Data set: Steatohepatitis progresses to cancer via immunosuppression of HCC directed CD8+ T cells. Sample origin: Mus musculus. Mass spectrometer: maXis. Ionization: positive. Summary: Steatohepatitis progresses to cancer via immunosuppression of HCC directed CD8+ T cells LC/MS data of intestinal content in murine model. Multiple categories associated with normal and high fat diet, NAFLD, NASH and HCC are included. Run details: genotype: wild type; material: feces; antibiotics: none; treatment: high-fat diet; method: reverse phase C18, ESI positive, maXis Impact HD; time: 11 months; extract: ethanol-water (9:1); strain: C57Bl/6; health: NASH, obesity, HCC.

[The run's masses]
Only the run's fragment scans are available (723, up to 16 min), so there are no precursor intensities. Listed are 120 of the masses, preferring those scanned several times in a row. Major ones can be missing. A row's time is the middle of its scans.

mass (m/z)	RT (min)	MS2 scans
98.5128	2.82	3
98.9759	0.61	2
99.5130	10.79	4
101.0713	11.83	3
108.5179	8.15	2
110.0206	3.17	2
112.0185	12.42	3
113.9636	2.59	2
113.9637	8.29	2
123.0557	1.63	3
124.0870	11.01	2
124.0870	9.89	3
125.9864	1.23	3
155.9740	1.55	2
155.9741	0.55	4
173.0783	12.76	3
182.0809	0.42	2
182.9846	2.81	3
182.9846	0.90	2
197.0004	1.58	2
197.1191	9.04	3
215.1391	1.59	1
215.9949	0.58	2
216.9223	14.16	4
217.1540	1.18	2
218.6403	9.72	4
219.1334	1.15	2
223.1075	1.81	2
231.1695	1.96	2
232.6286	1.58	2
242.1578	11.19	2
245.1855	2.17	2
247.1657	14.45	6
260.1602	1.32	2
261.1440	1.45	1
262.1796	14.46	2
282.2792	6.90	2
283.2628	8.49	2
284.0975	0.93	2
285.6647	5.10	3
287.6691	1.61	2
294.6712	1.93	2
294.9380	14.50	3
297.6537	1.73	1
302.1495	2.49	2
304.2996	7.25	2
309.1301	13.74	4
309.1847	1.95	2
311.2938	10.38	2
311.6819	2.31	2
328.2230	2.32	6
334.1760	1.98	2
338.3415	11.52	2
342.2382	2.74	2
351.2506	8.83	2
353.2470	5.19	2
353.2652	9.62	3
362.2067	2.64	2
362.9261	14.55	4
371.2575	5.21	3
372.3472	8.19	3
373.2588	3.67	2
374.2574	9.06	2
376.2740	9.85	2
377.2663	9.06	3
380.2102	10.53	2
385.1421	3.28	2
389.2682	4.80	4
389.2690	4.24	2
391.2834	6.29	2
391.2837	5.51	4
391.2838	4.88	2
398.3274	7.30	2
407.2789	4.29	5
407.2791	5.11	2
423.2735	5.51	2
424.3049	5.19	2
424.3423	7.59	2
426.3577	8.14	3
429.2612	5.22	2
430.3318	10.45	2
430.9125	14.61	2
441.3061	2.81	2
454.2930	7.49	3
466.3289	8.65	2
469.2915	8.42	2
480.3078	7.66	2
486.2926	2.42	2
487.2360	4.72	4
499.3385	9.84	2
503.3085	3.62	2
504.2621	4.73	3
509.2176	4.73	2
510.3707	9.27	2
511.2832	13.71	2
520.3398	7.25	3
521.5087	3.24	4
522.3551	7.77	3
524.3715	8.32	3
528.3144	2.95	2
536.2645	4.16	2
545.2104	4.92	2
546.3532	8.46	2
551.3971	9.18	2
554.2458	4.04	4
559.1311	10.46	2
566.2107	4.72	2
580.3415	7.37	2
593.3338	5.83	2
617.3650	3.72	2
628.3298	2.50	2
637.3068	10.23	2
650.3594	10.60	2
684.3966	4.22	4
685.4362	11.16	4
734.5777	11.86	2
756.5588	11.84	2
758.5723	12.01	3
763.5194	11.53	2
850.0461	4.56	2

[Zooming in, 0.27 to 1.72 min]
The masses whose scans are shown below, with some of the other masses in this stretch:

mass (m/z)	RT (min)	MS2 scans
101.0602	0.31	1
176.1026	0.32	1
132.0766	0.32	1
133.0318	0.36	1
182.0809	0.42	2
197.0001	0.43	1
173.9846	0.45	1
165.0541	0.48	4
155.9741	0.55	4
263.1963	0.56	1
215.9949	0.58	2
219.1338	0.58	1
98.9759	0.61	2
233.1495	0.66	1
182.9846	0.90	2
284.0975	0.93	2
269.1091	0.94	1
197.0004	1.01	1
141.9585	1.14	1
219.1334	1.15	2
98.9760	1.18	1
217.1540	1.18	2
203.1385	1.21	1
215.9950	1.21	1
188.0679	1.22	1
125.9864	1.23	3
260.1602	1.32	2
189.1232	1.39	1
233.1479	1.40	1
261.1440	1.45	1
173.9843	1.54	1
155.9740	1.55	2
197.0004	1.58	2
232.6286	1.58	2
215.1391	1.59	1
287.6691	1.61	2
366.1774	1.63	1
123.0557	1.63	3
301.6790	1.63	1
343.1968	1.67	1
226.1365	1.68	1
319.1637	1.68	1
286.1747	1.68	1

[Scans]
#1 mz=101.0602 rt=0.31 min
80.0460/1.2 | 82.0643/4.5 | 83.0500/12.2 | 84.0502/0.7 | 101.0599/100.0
Ion C5H9O2+, likely [M+H]+ of C5H8O2; structure open. This scan alone may not settle the call.
Annotated peaks:
m/z 83.0500 C5H7O+
m/z 101.0599 C5H9O2+ (precursor)
Structure candidates for C5H8O2 [M+H]+, most likely first:
Glutaraldehyde, O=CCCCC=O, p=10%
4-pentenoic acid, C=CCCC(=O)O, p=4%
something else, p=86%

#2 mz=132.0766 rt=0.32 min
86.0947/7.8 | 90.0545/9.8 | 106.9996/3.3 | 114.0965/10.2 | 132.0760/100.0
Best ion formula, uncertain: C4H10N3O2+.

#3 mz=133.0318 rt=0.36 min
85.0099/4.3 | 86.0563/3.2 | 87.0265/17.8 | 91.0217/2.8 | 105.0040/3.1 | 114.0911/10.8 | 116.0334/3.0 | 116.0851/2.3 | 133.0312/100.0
Ion C5H9O2S+, likely [M+H]+ of C5H8O2S; structure open.
Annotated peaks:
m/z 85.0099 C4H5S+
m/z 87.0265 C4H7S+
m/z 91.0217 C3H7OS+
m/z 133.0312 C5H9O2S+ (precursor)
Structure candidates for C5H8O2S [M+H]+, most likely first:
THTC, O=C(O)C1CCCS1, p=17%
something else, p=83%

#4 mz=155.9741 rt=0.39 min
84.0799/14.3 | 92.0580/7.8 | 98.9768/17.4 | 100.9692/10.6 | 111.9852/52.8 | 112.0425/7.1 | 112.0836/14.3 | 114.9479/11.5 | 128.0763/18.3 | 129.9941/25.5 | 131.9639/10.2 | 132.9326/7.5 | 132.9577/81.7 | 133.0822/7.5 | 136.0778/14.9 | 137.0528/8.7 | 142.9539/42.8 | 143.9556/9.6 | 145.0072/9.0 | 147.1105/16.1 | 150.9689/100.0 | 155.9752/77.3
Likely inorganic or metal-containing ion.

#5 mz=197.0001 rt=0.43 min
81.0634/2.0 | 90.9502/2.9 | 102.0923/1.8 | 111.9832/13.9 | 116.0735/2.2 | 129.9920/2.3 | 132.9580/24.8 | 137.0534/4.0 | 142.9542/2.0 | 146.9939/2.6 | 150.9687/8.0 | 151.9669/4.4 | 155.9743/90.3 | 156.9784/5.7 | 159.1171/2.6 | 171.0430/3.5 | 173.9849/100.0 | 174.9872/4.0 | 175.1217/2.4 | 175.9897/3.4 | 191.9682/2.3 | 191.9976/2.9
Likely inorganic or metal-containing ion.

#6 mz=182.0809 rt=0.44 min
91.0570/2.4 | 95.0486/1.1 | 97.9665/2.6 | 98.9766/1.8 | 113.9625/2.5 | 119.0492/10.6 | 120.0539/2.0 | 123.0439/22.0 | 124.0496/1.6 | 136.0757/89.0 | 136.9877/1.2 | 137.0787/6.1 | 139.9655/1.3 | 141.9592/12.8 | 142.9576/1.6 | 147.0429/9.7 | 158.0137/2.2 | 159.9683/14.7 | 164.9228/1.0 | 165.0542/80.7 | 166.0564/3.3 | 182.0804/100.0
Neutral formula C9H11NO3 ([M+H]+); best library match Tyrosine, SMILES NC(Cc1ccc(O)cc1)C(=O)O. Isomers are not excluded.
Annotated peaks:
m/z 119.0492 C8H7O+
m/z 123.0439 C7H7O2+
m/z 136.0757 C8H10NO+
m/z 147.0429 C9H7O2+
m/z 165.0542 C9H9O3+
m/z 182.0804 C9H12NO3+ (precursor)

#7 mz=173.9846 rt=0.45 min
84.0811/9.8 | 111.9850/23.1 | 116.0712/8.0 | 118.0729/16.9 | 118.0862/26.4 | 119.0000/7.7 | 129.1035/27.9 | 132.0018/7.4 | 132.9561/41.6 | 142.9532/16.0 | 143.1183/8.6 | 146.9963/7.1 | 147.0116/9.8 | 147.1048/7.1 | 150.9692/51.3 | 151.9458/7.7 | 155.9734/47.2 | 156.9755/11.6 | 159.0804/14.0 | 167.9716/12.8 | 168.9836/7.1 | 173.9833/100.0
Likely inorganic or metal-containing ion. This scan alone may not settle the call.

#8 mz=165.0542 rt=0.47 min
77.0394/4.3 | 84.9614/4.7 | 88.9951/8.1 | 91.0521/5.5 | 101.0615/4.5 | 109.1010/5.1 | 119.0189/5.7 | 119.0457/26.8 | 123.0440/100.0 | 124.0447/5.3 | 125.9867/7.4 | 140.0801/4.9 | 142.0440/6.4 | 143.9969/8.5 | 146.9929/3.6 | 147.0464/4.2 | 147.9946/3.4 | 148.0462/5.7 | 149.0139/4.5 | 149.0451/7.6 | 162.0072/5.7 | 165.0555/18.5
Appears at about the same time as scan 6, and the two masses fit one molecule, C9H11NO3, as [M+H]+ there and [M+H-NH3]+ here. So this ion is probably C9H9O3+.
Annotated peaks:
m/z 77.0394 C6H5+
m/z 123.0440 C7H7O2+
m/z 165.0555 C9H9O3+ (precursor)

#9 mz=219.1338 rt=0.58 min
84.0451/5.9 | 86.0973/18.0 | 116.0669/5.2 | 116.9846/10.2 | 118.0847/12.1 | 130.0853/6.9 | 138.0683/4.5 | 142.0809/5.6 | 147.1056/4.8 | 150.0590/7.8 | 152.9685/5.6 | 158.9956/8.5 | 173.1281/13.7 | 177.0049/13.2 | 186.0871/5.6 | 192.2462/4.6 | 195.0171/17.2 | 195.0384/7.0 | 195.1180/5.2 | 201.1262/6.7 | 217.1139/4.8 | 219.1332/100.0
Best ion formula, uncertain: C9H19N2O4+.

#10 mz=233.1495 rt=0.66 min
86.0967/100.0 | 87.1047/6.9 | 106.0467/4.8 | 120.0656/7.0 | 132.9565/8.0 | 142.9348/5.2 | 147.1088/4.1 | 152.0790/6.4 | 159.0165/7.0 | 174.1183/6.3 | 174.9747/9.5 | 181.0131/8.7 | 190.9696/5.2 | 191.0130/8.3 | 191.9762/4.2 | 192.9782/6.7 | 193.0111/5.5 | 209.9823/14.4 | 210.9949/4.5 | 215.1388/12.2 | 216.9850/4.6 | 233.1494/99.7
Best ion formula, uncertain: C10H21N2O4+.
Annotated peaks:
m/z 86.0967 C5H12N+
m/z 120.0656 C4H10NO3+
m/z 215.1388 C10H19N2O3+
m/z 233.1494 C10H21N2O4+ (precursor)

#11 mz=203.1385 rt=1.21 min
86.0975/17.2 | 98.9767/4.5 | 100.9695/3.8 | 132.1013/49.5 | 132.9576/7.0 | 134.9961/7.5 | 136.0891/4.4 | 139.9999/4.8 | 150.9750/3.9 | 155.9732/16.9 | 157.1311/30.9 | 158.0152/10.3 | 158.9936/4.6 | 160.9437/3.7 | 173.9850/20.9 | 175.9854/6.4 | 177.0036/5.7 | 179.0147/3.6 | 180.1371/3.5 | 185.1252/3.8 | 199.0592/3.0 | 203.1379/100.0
Ion C9H19N2O3+, likely [M+H]+ of C9H18N2O3; structure open.

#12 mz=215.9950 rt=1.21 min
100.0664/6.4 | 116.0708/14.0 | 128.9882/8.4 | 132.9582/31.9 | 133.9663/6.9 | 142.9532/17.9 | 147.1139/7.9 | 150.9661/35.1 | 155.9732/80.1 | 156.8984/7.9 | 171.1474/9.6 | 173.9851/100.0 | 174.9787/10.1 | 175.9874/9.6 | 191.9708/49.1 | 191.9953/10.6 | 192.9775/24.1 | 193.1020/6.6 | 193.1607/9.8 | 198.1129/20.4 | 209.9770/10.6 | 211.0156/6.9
Likely inorganic or metal-containing ion.

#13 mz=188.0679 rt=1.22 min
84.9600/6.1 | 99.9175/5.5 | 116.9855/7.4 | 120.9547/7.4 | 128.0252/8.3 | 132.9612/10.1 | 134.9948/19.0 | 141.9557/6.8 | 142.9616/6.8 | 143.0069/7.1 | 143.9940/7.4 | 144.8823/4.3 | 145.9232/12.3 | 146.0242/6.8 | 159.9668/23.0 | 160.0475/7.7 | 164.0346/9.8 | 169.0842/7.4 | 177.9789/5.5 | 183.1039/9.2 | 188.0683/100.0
Best ion formula, uncertain: C6H10N3O4+. This scan alone may not settle the call.

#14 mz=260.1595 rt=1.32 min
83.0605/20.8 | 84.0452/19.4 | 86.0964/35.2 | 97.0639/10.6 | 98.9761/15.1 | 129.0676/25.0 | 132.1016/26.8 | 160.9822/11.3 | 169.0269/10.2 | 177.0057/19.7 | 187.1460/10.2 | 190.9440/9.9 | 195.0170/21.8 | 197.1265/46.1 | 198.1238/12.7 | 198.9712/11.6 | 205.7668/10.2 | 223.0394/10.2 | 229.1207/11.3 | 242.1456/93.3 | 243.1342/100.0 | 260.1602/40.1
Ion C11H22N3O4+, likely [M+H]+ of C11H21N3O4; structure open. Class: Carboxylic acids and derivatives.
Annotated peaks:
m/z 83.0605 C4H7N2+
m/z 84.0452 C4H6NO+
m/z 86.0964 C5H12N+
m/z 97.0639 C6H9O+
m/z 132.1016 C6H14NO2+
m/z 187.1460 C9H19N2O2+
m/z 197.1265 C10H17N2O2+
m/z 198.1238 C9H16N3O2+
m/z 229.1207 C10H17N2O4+
m/z 243.1342 C11H19N2O4+
m/z 260.1602 C11H22N3O4+ (precursor)
Structure candidates, most likely first:
Gln-Leu, CC(C)CC(NC(=O)C(N)CCC(N)=O)C(=O)O as [M+H]+, p=8%
Pyroglutamylleucine, CC(C)CC(NC(=O)C1CCC(=O)N1)C(=O)O as [M+NH4]+, p=7%
CC(C)CC(NC(=O)CCC(N)C(N)=O)C(=O)O as [M+H]+ (in silico), p=5%
something else, p=80%

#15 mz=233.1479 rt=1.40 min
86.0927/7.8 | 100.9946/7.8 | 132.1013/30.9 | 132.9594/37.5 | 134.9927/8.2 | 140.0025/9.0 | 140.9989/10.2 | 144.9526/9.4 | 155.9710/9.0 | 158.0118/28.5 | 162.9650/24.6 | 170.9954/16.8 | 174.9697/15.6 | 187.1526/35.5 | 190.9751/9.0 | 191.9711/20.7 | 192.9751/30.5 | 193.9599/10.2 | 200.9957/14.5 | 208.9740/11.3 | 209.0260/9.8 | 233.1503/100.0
Composition C10H21N2O4+; not identified further. This scan alone may not settle the call. Much of the strong signal is not assigned to this ion.

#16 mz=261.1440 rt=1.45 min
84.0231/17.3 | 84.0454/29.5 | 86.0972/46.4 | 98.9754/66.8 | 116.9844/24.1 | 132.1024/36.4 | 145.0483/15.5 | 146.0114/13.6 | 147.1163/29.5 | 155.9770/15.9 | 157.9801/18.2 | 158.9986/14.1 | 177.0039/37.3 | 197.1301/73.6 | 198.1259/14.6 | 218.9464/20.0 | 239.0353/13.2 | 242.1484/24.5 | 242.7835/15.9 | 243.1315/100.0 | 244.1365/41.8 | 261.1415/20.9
Best ion formula, uncertain: C11H21N2O5+. Much of the strong signal is not assigned to this ion.

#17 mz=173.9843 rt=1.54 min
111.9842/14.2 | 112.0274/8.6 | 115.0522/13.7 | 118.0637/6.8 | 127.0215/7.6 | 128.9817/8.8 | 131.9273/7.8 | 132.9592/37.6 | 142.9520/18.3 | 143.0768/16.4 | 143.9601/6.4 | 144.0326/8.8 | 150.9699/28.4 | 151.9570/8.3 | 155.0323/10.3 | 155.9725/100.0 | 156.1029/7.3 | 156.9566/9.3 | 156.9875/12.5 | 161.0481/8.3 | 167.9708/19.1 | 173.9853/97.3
Best ion formula, uncertain: C5H4NO4S+. This scan alone may not settle the call.

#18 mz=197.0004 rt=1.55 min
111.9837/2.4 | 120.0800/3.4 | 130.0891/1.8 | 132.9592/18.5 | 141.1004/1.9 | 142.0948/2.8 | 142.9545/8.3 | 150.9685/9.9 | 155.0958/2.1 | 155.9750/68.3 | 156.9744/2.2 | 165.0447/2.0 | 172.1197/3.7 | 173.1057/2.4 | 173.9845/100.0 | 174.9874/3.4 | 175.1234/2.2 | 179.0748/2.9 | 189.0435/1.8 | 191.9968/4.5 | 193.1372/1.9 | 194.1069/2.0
Likely inorganic or metal-containing ion.

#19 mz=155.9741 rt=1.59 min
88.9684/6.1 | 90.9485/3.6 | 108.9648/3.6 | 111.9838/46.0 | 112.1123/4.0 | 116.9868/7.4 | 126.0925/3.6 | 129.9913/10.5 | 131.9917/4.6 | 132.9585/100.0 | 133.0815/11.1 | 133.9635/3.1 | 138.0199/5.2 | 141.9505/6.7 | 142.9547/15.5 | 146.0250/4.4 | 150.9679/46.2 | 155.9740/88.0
Likely inorganic or metal-containing ion.

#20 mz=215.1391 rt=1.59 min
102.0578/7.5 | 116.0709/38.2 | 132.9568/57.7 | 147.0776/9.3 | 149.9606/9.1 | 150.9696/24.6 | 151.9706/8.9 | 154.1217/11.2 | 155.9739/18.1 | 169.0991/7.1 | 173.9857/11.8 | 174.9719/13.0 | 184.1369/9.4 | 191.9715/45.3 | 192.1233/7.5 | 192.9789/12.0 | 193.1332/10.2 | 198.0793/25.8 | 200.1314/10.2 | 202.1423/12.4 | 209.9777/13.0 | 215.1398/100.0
Composition C10H19N2O3+; not identified further. This scan alone may not settle the call. Much of the strong signal is not assigned to this ion.

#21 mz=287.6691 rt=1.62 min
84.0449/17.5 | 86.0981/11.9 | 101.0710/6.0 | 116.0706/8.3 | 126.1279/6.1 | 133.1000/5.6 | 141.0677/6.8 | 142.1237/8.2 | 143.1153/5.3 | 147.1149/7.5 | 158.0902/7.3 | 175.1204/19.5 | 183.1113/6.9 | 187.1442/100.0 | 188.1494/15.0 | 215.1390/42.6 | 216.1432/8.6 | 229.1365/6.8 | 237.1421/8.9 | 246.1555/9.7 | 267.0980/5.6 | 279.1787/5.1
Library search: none. No confident formula. Fragments with one fitting formula: 86.0981 C5H12N+, 84.0449 C4H6NO+. Often a marker: 84.0449 (glutamate or glutamine fragment); isomers are possible.

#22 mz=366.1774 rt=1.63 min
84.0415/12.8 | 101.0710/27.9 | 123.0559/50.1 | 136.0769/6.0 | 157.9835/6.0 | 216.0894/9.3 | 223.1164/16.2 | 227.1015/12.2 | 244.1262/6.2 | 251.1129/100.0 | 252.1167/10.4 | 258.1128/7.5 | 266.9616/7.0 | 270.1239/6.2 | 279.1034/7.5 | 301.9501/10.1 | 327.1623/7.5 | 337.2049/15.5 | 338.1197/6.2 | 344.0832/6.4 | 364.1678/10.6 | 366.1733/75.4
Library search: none. No confident formula. Fragments with one fitting formula: 101.0710 C4H9N2O+.

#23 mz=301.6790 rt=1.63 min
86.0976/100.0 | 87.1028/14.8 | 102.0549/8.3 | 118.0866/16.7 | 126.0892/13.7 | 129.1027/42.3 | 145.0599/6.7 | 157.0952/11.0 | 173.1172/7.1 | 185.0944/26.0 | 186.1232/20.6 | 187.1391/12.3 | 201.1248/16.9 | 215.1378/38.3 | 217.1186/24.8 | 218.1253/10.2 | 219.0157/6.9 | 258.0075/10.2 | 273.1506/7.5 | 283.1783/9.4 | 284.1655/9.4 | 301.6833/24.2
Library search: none. No confident formula. Fragments with one fitting formula: 86.0976 C5H12N+. Often a marker: 86.0976 (leucine or isoleucine immonium); isomers are possible.

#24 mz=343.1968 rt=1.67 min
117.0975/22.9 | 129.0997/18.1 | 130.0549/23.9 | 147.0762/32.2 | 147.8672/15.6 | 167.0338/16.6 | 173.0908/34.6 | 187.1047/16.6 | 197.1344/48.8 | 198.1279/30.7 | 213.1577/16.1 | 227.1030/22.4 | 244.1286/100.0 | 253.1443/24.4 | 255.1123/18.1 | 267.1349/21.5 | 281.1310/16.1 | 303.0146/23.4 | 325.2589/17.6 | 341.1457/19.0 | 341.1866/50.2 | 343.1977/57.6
Best ion formula, uncertain: C15H27N4O5+. This scan alone may not settle the call.

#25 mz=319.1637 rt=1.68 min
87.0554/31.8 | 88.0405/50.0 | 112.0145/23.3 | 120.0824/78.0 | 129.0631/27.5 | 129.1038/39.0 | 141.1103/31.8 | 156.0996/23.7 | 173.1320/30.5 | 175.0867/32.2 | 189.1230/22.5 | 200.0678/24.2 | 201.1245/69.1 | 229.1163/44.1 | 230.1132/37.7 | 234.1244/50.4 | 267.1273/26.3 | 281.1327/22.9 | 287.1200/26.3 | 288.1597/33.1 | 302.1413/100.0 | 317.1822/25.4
Best ion formula, uncertain: C17H23N2O4+. This scan alone may not settle the call.
Annotated peaks:
m/z 87.0554 C3H7N2O+
m/z 88.0405 C3H6NO2+
m/z 120.0824 C8H10N+
m/z 129.1038 C6H13N2O+
m/z 173.1320 C13H17+
m/z 175.0867 C10H11N2O+
m/z 189.1230 C8H17N2O3+
m/z 201.1245 C9H17N2O3+
m/z 229.1163 C10H17N2O4+
m/z 302.1413 C17H20NO4+

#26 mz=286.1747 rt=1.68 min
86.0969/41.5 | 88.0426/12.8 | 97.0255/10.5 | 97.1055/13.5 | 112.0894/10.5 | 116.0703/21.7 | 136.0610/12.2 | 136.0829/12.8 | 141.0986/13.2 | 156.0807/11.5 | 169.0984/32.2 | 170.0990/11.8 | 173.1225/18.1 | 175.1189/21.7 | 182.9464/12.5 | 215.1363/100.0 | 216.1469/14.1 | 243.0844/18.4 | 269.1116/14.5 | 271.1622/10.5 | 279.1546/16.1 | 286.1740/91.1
Best ion formula, uncertain: C13H24N3O4+. This scan alone may not settle the call.

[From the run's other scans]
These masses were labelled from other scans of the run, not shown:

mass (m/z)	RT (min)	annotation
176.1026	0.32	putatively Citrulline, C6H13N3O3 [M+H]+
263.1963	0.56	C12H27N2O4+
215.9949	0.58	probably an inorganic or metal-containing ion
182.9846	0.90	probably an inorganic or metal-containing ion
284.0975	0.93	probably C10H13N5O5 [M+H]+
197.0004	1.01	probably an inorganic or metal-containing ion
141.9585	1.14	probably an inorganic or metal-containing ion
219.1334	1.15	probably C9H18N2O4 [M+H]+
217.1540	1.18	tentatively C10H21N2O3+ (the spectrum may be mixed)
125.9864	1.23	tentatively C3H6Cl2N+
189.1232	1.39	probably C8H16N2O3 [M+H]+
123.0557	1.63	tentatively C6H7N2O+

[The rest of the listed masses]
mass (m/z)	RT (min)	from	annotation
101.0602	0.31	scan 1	probably C5H8O2 [M+H]+
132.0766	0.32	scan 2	tentatively C4H10N3O2+
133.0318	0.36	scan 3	probably C5H8O2S [M+H]+
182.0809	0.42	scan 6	putatively Tyrosine, C9H11NO3 [M+H]+
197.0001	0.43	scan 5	probably an inorganic or metal-containing ion
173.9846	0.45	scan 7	probably an inorganic or metal-containing ion
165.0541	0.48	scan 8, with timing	probably [M+H-NH3]+ of the molecule that gives 182.0809 (putatively Tyrosine)
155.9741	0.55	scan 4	probably an inorganic or metal-containing ion
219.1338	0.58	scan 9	tentatively C9H19N2O4+
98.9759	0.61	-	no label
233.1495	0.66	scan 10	tentatively C10H21N2O4+
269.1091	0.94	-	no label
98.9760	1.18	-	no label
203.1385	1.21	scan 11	probably C9H18N2O3 [M+H]+
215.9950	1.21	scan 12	probably an inorganic or metal-containing ion
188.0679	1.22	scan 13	tentatively C6H10N3O4+
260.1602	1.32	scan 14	probably C11H21N3O4 [M+H]+
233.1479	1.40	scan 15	probably C10H21N2O4+ (the spectrum may be mixed)
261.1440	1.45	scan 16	tentatively C11H21N2O5+ (the spectrum may be mixed)
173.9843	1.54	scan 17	tentatively C5H4NO4S+
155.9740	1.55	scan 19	probably an inorganic or metal-containing ion
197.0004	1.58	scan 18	probably an inorganic or metal-containing ion
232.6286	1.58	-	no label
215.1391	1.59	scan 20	probably C10H19N2O3+ (the spectrum may be mixed)
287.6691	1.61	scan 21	no label
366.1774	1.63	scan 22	no label
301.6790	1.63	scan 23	no label
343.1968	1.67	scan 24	tentatively C15H27N4O5+
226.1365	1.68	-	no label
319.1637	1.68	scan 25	tentatively C17H23N2O4+
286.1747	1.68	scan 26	tentatively C13H24N3O4+

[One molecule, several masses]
- At 0.42 min, 2 masses probably come from one molecule, putatively Tyrosine (C9H11NO3): 182.0809 [M+H]+ and 165.0541 [M+H-NH3]+.